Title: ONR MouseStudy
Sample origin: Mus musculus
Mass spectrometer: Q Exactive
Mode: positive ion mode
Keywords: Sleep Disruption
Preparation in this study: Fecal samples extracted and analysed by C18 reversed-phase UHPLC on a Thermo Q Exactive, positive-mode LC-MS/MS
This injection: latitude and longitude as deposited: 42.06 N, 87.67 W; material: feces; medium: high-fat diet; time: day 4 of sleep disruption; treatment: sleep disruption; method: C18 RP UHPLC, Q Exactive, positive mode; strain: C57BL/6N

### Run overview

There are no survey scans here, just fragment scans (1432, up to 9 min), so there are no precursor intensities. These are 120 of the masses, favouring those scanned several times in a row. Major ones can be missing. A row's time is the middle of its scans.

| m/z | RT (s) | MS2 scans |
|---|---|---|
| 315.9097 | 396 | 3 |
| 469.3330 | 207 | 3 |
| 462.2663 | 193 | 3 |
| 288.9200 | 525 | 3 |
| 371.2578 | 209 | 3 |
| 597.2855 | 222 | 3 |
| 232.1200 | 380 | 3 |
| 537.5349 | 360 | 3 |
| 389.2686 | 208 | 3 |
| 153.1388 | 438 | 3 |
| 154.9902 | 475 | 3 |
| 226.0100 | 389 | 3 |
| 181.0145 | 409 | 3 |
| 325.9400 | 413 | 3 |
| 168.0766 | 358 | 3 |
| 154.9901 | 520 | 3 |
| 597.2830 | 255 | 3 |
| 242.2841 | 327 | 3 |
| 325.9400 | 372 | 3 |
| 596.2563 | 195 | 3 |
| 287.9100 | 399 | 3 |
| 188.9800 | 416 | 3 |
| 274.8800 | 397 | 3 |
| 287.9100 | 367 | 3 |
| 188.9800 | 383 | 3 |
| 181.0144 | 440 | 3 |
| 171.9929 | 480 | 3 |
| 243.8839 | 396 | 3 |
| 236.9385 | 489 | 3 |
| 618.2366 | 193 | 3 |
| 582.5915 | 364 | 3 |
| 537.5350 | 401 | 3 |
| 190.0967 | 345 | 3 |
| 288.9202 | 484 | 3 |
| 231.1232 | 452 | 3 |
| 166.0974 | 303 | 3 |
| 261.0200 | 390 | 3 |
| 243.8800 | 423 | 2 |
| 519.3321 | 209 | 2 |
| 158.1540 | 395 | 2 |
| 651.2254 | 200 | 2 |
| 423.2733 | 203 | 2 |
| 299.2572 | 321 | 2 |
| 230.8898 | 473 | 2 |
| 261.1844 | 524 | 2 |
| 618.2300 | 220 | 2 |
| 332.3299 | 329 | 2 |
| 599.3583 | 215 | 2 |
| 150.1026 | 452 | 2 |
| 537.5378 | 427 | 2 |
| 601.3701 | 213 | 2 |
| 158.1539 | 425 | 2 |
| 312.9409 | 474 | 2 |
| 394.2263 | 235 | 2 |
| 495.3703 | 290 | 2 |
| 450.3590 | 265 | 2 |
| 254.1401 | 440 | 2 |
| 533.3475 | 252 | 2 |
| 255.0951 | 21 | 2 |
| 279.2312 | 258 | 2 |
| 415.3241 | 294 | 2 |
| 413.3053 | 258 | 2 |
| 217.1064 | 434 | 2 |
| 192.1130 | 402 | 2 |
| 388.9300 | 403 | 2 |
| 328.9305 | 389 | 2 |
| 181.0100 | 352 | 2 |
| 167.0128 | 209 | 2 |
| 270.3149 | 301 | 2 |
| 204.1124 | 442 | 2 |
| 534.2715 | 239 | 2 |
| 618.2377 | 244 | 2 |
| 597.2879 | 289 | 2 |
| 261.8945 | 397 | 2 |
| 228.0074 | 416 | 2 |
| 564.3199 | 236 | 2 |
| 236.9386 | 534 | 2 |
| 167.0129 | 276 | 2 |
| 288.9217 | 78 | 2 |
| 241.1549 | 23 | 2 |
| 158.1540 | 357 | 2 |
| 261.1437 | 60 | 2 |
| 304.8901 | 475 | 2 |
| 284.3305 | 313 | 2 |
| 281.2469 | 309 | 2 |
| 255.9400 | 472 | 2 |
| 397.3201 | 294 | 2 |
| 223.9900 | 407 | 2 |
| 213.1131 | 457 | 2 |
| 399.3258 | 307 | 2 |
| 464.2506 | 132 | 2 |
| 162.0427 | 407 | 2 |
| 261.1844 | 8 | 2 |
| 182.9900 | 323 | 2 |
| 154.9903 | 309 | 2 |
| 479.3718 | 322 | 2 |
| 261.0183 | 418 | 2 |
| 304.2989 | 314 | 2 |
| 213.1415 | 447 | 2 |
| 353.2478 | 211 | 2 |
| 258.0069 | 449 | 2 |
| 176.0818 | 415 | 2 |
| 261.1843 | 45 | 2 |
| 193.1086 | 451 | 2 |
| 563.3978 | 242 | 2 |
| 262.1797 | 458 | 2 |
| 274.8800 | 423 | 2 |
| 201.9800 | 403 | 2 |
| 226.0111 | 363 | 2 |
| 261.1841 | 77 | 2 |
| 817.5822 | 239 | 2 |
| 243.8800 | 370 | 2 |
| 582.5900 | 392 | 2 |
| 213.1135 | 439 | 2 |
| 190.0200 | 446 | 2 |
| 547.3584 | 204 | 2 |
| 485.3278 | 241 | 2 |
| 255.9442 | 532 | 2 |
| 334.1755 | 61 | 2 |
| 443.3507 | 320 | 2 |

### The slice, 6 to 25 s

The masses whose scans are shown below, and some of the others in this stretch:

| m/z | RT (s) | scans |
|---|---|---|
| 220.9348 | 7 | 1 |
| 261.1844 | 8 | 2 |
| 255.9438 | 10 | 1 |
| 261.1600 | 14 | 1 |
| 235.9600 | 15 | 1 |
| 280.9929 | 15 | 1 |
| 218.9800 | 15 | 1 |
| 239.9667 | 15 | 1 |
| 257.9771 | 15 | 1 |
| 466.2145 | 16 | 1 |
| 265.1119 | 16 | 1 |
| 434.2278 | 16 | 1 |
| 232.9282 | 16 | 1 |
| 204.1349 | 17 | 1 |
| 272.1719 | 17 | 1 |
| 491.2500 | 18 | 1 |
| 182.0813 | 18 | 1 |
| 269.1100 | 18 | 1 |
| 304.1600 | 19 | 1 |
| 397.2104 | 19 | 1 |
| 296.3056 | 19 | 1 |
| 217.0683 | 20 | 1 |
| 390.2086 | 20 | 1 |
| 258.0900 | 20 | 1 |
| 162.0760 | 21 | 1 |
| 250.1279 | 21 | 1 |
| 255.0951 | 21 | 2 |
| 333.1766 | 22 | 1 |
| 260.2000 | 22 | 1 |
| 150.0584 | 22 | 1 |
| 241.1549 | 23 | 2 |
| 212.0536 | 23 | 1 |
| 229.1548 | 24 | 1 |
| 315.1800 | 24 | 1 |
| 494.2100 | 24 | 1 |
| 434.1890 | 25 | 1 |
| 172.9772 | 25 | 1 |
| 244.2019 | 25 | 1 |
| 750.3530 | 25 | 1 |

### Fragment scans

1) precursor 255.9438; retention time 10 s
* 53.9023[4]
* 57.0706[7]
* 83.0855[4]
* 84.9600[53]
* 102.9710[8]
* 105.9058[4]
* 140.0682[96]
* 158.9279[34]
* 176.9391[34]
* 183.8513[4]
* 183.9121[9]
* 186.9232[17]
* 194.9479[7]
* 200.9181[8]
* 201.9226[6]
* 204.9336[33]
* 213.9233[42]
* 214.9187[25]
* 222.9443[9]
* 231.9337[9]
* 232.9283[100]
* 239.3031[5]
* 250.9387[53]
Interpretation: Likely inorganic or metal-containing ion. Estimated probability 0.80.

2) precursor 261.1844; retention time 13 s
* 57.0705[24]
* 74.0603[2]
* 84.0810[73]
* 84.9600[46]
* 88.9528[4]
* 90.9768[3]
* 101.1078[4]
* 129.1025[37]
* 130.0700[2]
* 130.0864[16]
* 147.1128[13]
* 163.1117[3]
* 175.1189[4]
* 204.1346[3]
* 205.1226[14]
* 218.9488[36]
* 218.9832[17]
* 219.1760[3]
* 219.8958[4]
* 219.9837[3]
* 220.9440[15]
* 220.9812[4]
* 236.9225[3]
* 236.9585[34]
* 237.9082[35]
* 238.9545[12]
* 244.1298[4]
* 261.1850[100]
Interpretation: Mass differences fit C4H8 to 205.1226. Low-mass fragments fit 84.0810 C5H10N+, 57.0705 C4H9+.

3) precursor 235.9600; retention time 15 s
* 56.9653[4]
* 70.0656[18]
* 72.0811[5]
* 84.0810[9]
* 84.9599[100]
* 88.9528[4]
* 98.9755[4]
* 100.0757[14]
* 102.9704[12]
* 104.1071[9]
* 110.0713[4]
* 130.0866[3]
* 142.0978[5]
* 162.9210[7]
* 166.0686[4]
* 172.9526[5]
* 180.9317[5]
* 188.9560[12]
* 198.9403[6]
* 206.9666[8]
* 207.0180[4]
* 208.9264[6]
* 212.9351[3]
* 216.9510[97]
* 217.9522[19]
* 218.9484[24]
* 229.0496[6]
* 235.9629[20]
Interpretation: Likely inorganic or metal-containing ion. Estimated probability 0.80.

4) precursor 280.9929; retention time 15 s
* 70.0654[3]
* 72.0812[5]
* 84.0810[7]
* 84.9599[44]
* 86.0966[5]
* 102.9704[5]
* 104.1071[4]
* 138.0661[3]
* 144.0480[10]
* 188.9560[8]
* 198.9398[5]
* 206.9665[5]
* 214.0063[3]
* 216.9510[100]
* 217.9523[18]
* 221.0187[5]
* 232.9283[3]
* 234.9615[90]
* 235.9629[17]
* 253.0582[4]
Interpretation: Likely inorganic or metal-containing ion. Estimated probability 0.80.

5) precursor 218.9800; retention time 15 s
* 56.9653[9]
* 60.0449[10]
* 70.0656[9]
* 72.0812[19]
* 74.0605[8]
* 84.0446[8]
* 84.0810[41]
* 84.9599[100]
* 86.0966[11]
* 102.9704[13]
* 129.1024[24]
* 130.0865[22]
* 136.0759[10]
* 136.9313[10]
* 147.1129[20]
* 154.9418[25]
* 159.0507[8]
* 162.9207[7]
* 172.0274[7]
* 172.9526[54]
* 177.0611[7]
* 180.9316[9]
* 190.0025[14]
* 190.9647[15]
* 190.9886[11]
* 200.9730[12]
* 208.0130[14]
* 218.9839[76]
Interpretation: Likely inorganic or metal-containing ion. This scan alone may not settle the call. Estimated probability 0.78.

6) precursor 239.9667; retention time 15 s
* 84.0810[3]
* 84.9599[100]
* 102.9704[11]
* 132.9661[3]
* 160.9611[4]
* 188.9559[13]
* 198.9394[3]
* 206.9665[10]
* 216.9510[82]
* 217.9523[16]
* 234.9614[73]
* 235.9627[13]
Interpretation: Likely inorganic or metal-containing ion. Estimated probability 0.80.

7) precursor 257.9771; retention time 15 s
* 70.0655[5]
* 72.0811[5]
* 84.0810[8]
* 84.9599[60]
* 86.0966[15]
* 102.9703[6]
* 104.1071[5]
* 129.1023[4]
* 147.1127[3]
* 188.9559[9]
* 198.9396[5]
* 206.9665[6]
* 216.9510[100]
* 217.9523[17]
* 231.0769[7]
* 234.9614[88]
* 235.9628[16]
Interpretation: Likely inorganic or metal-containing ion. Estimated probability 0.80.

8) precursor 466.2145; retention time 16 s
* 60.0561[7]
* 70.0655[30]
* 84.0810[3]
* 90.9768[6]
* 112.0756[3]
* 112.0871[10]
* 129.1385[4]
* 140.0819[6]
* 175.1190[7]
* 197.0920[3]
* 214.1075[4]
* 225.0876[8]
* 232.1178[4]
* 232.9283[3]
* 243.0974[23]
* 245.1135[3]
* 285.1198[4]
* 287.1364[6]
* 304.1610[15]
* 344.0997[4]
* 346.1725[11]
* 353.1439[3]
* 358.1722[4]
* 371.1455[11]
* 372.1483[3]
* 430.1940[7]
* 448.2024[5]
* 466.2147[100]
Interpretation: Likely formula C17H31N5O10 ([M+H]+, ion C17H32N5O10+). Estimated probability 0.87. Likely class: Carboxylic acids and derivatives.
Annotated peaks:
  m/z 70.0655 C4H8N+
  m/z 84.0810 C5H10N+
  m/z 112.0756 C6H10NO+
  m/z 112.0871 C5H10N3+
  m/z 129.1385 C7H17N2+
  m/z 140.0819 C6H10N3O+
  m/z 175.1190 C6H15N4O2+
  m/z 197.0920 C9H13N2O3+
  m/z 225.0876 C10H13N2O4+
  m/z 243.0974 C10H15N2O5+
  m/z 245.1135 C10H17N2O5+
  m/z 304.1610 C11H22N5O5+
  m/z 344.0997 C14H18NO9+
  m/z 371.1455 C16H23N2O8+
  m/z 430.1940 C17H28N5O8+ loss of 2 H2O
  m/z 448.2024 C17H30N5O9+ loss of H2O
  m/z 466.2147 C17H32N5O10+ (precursor)
Ranked candidates for C17H31N5O10 [M+H]+:
  N=C(N)NCCCC(NCC(=O)C(O)C(O)C(O)CO)C(=O)NC(CCC(=O)O)C(=O)O (in silico): 0.10
  NC(N)=NCCCC(NCC1(O)OCC(O)C(O)C1O)C(=O)NC(CCC(=O)O)C(=O)O (in silico): 0.07
  none of these: 0.83

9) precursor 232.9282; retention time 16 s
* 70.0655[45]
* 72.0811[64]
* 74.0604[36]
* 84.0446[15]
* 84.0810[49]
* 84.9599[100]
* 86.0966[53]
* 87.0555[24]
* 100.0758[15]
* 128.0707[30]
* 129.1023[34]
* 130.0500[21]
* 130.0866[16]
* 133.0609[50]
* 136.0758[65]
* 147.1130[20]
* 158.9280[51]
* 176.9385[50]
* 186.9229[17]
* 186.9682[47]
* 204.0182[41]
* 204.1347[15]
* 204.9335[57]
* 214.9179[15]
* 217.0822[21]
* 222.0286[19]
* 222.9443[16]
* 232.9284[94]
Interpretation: Mass differences fit H2O to 214.9179, CO to 204.9335, CH2O2 to 186.9229, C2H2O3 to 158.9280.

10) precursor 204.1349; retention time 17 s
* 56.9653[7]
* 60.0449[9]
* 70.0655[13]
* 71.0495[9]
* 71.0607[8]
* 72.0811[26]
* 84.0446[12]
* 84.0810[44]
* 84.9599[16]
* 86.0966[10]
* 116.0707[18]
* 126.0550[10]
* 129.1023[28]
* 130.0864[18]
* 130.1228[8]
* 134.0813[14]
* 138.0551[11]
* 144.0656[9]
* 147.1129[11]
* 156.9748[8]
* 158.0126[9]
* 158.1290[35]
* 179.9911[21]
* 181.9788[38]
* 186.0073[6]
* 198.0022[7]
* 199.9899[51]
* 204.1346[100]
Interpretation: Tentative composition C8H18N3O3+. This scan alone may not settle the call. Estimated probability 0.75.
Annotated peaks:
  m/z 60.0449 C2H6NO+
  m/z 70.0655 C4H8N+
  m/z 71.0495 C4H7O+
  m/z 71.0607 C3H7N2+
  m/z 72.0811 C4H10N+
  m/z 84.0446 C4H6NO+
  m/z 84.0810 C5H10N+
  m/z 86.0966 C5H12N+
  m/z 116.0707 C5H10NO2+ loss of C3H8N2O
  m/z 126.0550 C6H8NO2+
  m/z 129.1023 C6H13N2O+ loss of C2H5NO2
  m/z 130.0864 C6H12NO2+ loss of C2H6N2O
  m/z 130.1228 C7H16NO+ loss of CH2N2O2
  m/z 134.0813 C5H12NO3+ loss of C3H6N2
  m/z 144.0656 C6H10NO3+ loss of C2H8N2
  m/z 147.1129 C6H15N2O2+ loss of C2H3NO
  m/z 158.1290 C7H16N3O+ loss of CH2O2
  m/z 204.1346 C8H18N3O3+ (precursor)

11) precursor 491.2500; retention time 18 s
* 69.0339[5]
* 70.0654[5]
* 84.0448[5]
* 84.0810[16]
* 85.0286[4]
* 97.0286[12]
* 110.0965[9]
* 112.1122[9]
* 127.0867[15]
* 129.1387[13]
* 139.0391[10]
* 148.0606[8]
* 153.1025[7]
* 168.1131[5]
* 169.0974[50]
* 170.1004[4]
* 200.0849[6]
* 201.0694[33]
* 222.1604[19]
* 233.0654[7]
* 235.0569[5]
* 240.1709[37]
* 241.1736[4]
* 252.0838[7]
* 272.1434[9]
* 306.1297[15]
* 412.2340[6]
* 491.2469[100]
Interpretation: Low-mass fragments fit 129.1387 C7H17N2+, 112.1122 C7H14N+, 110.0965 C7H12N+, 85.0286 C4H5O2+, 84.0810 C5H10N+, 84.0448 C4H6NO+, 70.0654 C4H8N+.

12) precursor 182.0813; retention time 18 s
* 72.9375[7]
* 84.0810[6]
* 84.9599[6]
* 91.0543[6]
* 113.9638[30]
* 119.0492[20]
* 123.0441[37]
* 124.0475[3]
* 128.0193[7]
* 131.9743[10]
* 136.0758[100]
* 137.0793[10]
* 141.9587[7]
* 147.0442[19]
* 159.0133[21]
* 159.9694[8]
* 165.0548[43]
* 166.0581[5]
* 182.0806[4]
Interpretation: [M+H]+ of C9H11NO3, probably Tyrosine, NC(Cc1ccc(O)cc1)C(=O)O. Estimated probability 0.75.
Annotated peaks:
  m/z 84.0810 C5H10N+ loss of C4H2O3
  m/z 91.0543 C7H7+ benzyl/tropylium
  m/z 119.0492 C8H7O+ loss of CH5NO2
  m/z 123.0441 C7H7O2+ loss of C2H5NO
  m/z 136.0758 C8H10NO+ tyrosine immonium
  m/z 147.0442 C9H7O2+ loss of H2O + NH3
  m/z 165.0548 C9H9O3+ loss of NH3
  m/z 182.0806 C9H12NO3+ (precursor)
Ranked candidates for C9H11NO3 [M+H]+:
  Tyrosine, NC(Cc1ccc(O)cc1)C(=O)O: 0.75
  none of these: 0.25

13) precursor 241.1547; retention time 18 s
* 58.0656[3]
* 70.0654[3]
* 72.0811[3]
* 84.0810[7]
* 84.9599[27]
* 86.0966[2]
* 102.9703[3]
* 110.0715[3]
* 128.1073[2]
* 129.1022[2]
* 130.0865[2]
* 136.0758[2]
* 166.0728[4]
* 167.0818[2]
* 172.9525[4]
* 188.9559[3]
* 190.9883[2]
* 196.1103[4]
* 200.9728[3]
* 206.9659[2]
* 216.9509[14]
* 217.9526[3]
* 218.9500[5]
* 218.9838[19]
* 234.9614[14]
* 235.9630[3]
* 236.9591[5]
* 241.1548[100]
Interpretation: Tentative composition C12H21N2O3+. This scan alone may not settle the call.

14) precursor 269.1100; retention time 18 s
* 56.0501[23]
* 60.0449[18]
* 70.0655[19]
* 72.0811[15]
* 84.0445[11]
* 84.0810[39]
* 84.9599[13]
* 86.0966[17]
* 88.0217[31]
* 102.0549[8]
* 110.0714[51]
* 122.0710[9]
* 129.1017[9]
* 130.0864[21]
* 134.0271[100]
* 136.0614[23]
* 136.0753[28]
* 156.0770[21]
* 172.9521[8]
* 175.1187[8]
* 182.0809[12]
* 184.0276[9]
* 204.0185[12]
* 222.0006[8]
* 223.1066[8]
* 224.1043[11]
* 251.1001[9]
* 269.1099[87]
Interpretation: Likely formula C10H18N2O5 ([M+Na]+, ion C10H18N2NaO5+). This ion alone may not settle the call. Estimated probability 0.89.
Annotated peaks:
  m/z 56.0501 C3H6N+
  m/z 60.0449 C2H6NO+
  m/z 70.0655 C4H8N+
  m/z 72.0811 C4H10N+
  m/z 84.0445 C4H6NO+
  m/z 84.0810 C5H10N+
  m/z 86.0966 C5H12N+
  m/z 102.0549 C4H8NO2+
  m/z 129.1017 C6H13N2O+
  m/z 130.0864 C6H12NO2+
  m/z 136.0614 C4H10NO4+
  m/z 136.0753 C8H10NO+
  m/z 182.0809 C9H12NO3+
  m/z 223.1066 C9H16N2NaO3+ loss of CH2O2
  m/z 251.1001 C10H16N2NaO4+ loss of H2O
  m/z 269.1099 C10H18N2NaO5+ (precursor)

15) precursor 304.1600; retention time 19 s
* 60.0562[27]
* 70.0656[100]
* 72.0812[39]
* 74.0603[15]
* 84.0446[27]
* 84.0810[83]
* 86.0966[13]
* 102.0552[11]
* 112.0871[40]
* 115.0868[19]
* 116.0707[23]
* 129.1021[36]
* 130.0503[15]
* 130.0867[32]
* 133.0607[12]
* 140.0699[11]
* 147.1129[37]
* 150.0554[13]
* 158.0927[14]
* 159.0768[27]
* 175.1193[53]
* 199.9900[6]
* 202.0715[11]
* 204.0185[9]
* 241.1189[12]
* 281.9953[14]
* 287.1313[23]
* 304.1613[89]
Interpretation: Low-mass fragments fit 130.0503 C5H8NO3+, 116.0707 C5H10NO2+, 115.0868 C5H11N2O+, 102.0552 C4H8NO2+, 86.0966 C5H12N+, 84.0810 C5H10N+, 84.0446 C4H6NO+, 74.0603 C3H8NO+, 72.0812 C4H10N+, 70.0656 C4H8N+. Ranked ion formulas (unconfirmed): C11H22N5O5+ 0.26.

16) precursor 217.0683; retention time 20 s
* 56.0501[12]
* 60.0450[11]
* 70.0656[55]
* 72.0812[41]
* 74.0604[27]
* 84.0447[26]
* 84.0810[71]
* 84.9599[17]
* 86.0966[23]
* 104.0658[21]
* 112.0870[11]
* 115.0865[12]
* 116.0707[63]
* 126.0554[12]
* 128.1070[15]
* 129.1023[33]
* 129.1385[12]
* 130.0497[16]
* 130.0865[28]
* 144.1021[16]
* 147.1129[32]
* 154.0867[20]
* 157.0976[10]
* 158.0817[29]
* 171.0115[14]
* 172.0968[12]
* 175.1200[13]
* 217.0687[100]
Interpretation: Low-mass fragments fit 84.0447 C4H6NO+, 74.0604 C3H8NO+, 70.0656 C4H8N+, 60.0450 C2H6NO+, 56.0501 C3H6N+.

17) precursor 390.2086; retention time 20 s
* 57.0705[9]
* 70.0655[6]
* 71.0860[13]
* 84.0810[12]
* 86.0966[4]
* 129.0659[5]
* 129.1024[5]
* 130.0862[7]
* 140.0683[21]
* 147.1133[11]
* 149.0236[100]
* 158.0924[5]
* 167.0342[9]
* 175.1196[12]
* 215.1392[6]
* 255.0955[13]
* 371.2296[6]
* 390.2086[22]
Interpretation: Low-mass fragments fit 84.0810 C5H10N+, 71.0860 C5H11+, 70.0655 C4H8N+, 57.0705 C4H9+.

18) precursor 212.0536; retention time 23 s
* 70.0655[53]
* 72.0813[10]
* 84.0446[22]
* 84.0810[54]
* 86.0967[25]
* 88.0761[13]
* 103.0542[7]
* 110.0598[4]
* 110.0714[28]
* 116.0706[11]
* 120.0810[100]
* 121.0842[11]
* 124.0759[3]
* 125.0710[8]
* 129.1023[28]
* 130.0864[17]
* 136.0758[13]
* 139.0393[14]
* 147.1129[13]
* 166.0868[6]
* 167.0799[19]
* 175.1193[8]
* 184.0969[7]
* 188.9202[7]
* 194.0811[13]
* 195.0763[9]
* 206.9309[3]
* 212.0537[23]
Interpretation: Composition C7H11NNaO5+; not identified further. This ion alone may not settle the call.

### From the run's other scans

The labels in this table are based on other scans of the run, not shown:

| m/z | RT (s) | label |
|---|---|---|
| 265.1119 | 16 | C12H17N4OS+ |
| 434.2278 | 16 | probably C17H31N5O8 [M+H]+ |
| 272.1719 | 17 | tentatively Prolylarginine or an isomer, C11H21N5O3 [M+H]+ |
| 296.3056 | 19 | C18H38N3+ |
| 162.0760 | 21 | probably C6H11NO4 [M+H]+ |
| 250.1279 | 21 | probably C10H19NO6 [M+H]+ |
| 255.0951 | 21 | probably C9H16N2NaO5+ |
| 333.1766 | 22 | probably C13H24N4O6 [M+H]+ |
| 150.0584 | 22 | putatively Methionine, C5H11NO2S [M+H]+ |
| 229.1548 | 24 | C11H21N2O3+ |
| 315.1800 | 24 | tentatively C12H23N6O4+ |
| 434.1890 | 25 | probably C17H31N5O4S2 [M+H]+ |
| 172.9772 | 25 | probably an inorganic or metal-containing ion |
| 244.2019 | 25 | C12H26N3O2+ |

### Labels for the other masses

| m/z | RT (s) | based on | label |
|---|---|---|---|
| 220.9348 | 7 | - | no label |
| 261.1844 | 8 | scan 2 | no label |
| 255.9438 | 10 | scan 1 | probably an inorganic or metal-containing ion |
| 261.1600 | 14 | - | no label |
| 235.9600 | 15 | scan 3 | probably an inorganic or metal-containing ion |
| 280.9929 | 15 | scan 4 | probably an inorganic or metal-containing ion |
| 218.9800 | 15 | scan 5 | probably an inorganic or metal-containing ion |
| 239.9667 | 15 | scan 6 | probably an inorganic or metal-containing ion |
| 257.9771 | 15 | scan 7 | probably an inorganic or metal-containing ion |
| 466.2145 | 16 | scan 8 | probably C17H31N5O10 [M+H]+ |
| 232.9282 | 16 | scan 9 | no label |
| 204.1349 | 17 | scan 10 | tentatively C8H18N3O3+ |
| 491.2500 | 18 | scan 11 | no label |
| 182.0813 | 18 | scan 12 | likely Tyrosine, C9H11NO3 [M+H]+ |
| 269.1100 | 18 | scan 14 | probably C10H18N2O5 [M+Na]+ |
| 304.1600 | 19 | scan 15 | no label |
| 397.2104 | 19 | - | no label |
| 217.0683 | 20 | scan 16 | no label |
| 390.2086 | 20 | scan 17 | no label |
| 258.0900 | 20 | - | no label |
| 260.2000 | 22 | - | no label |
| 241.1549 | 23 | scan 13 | tentatively C12H21N2O3+ |
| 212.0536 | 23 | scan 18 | probably C7H11NNaO5+ |
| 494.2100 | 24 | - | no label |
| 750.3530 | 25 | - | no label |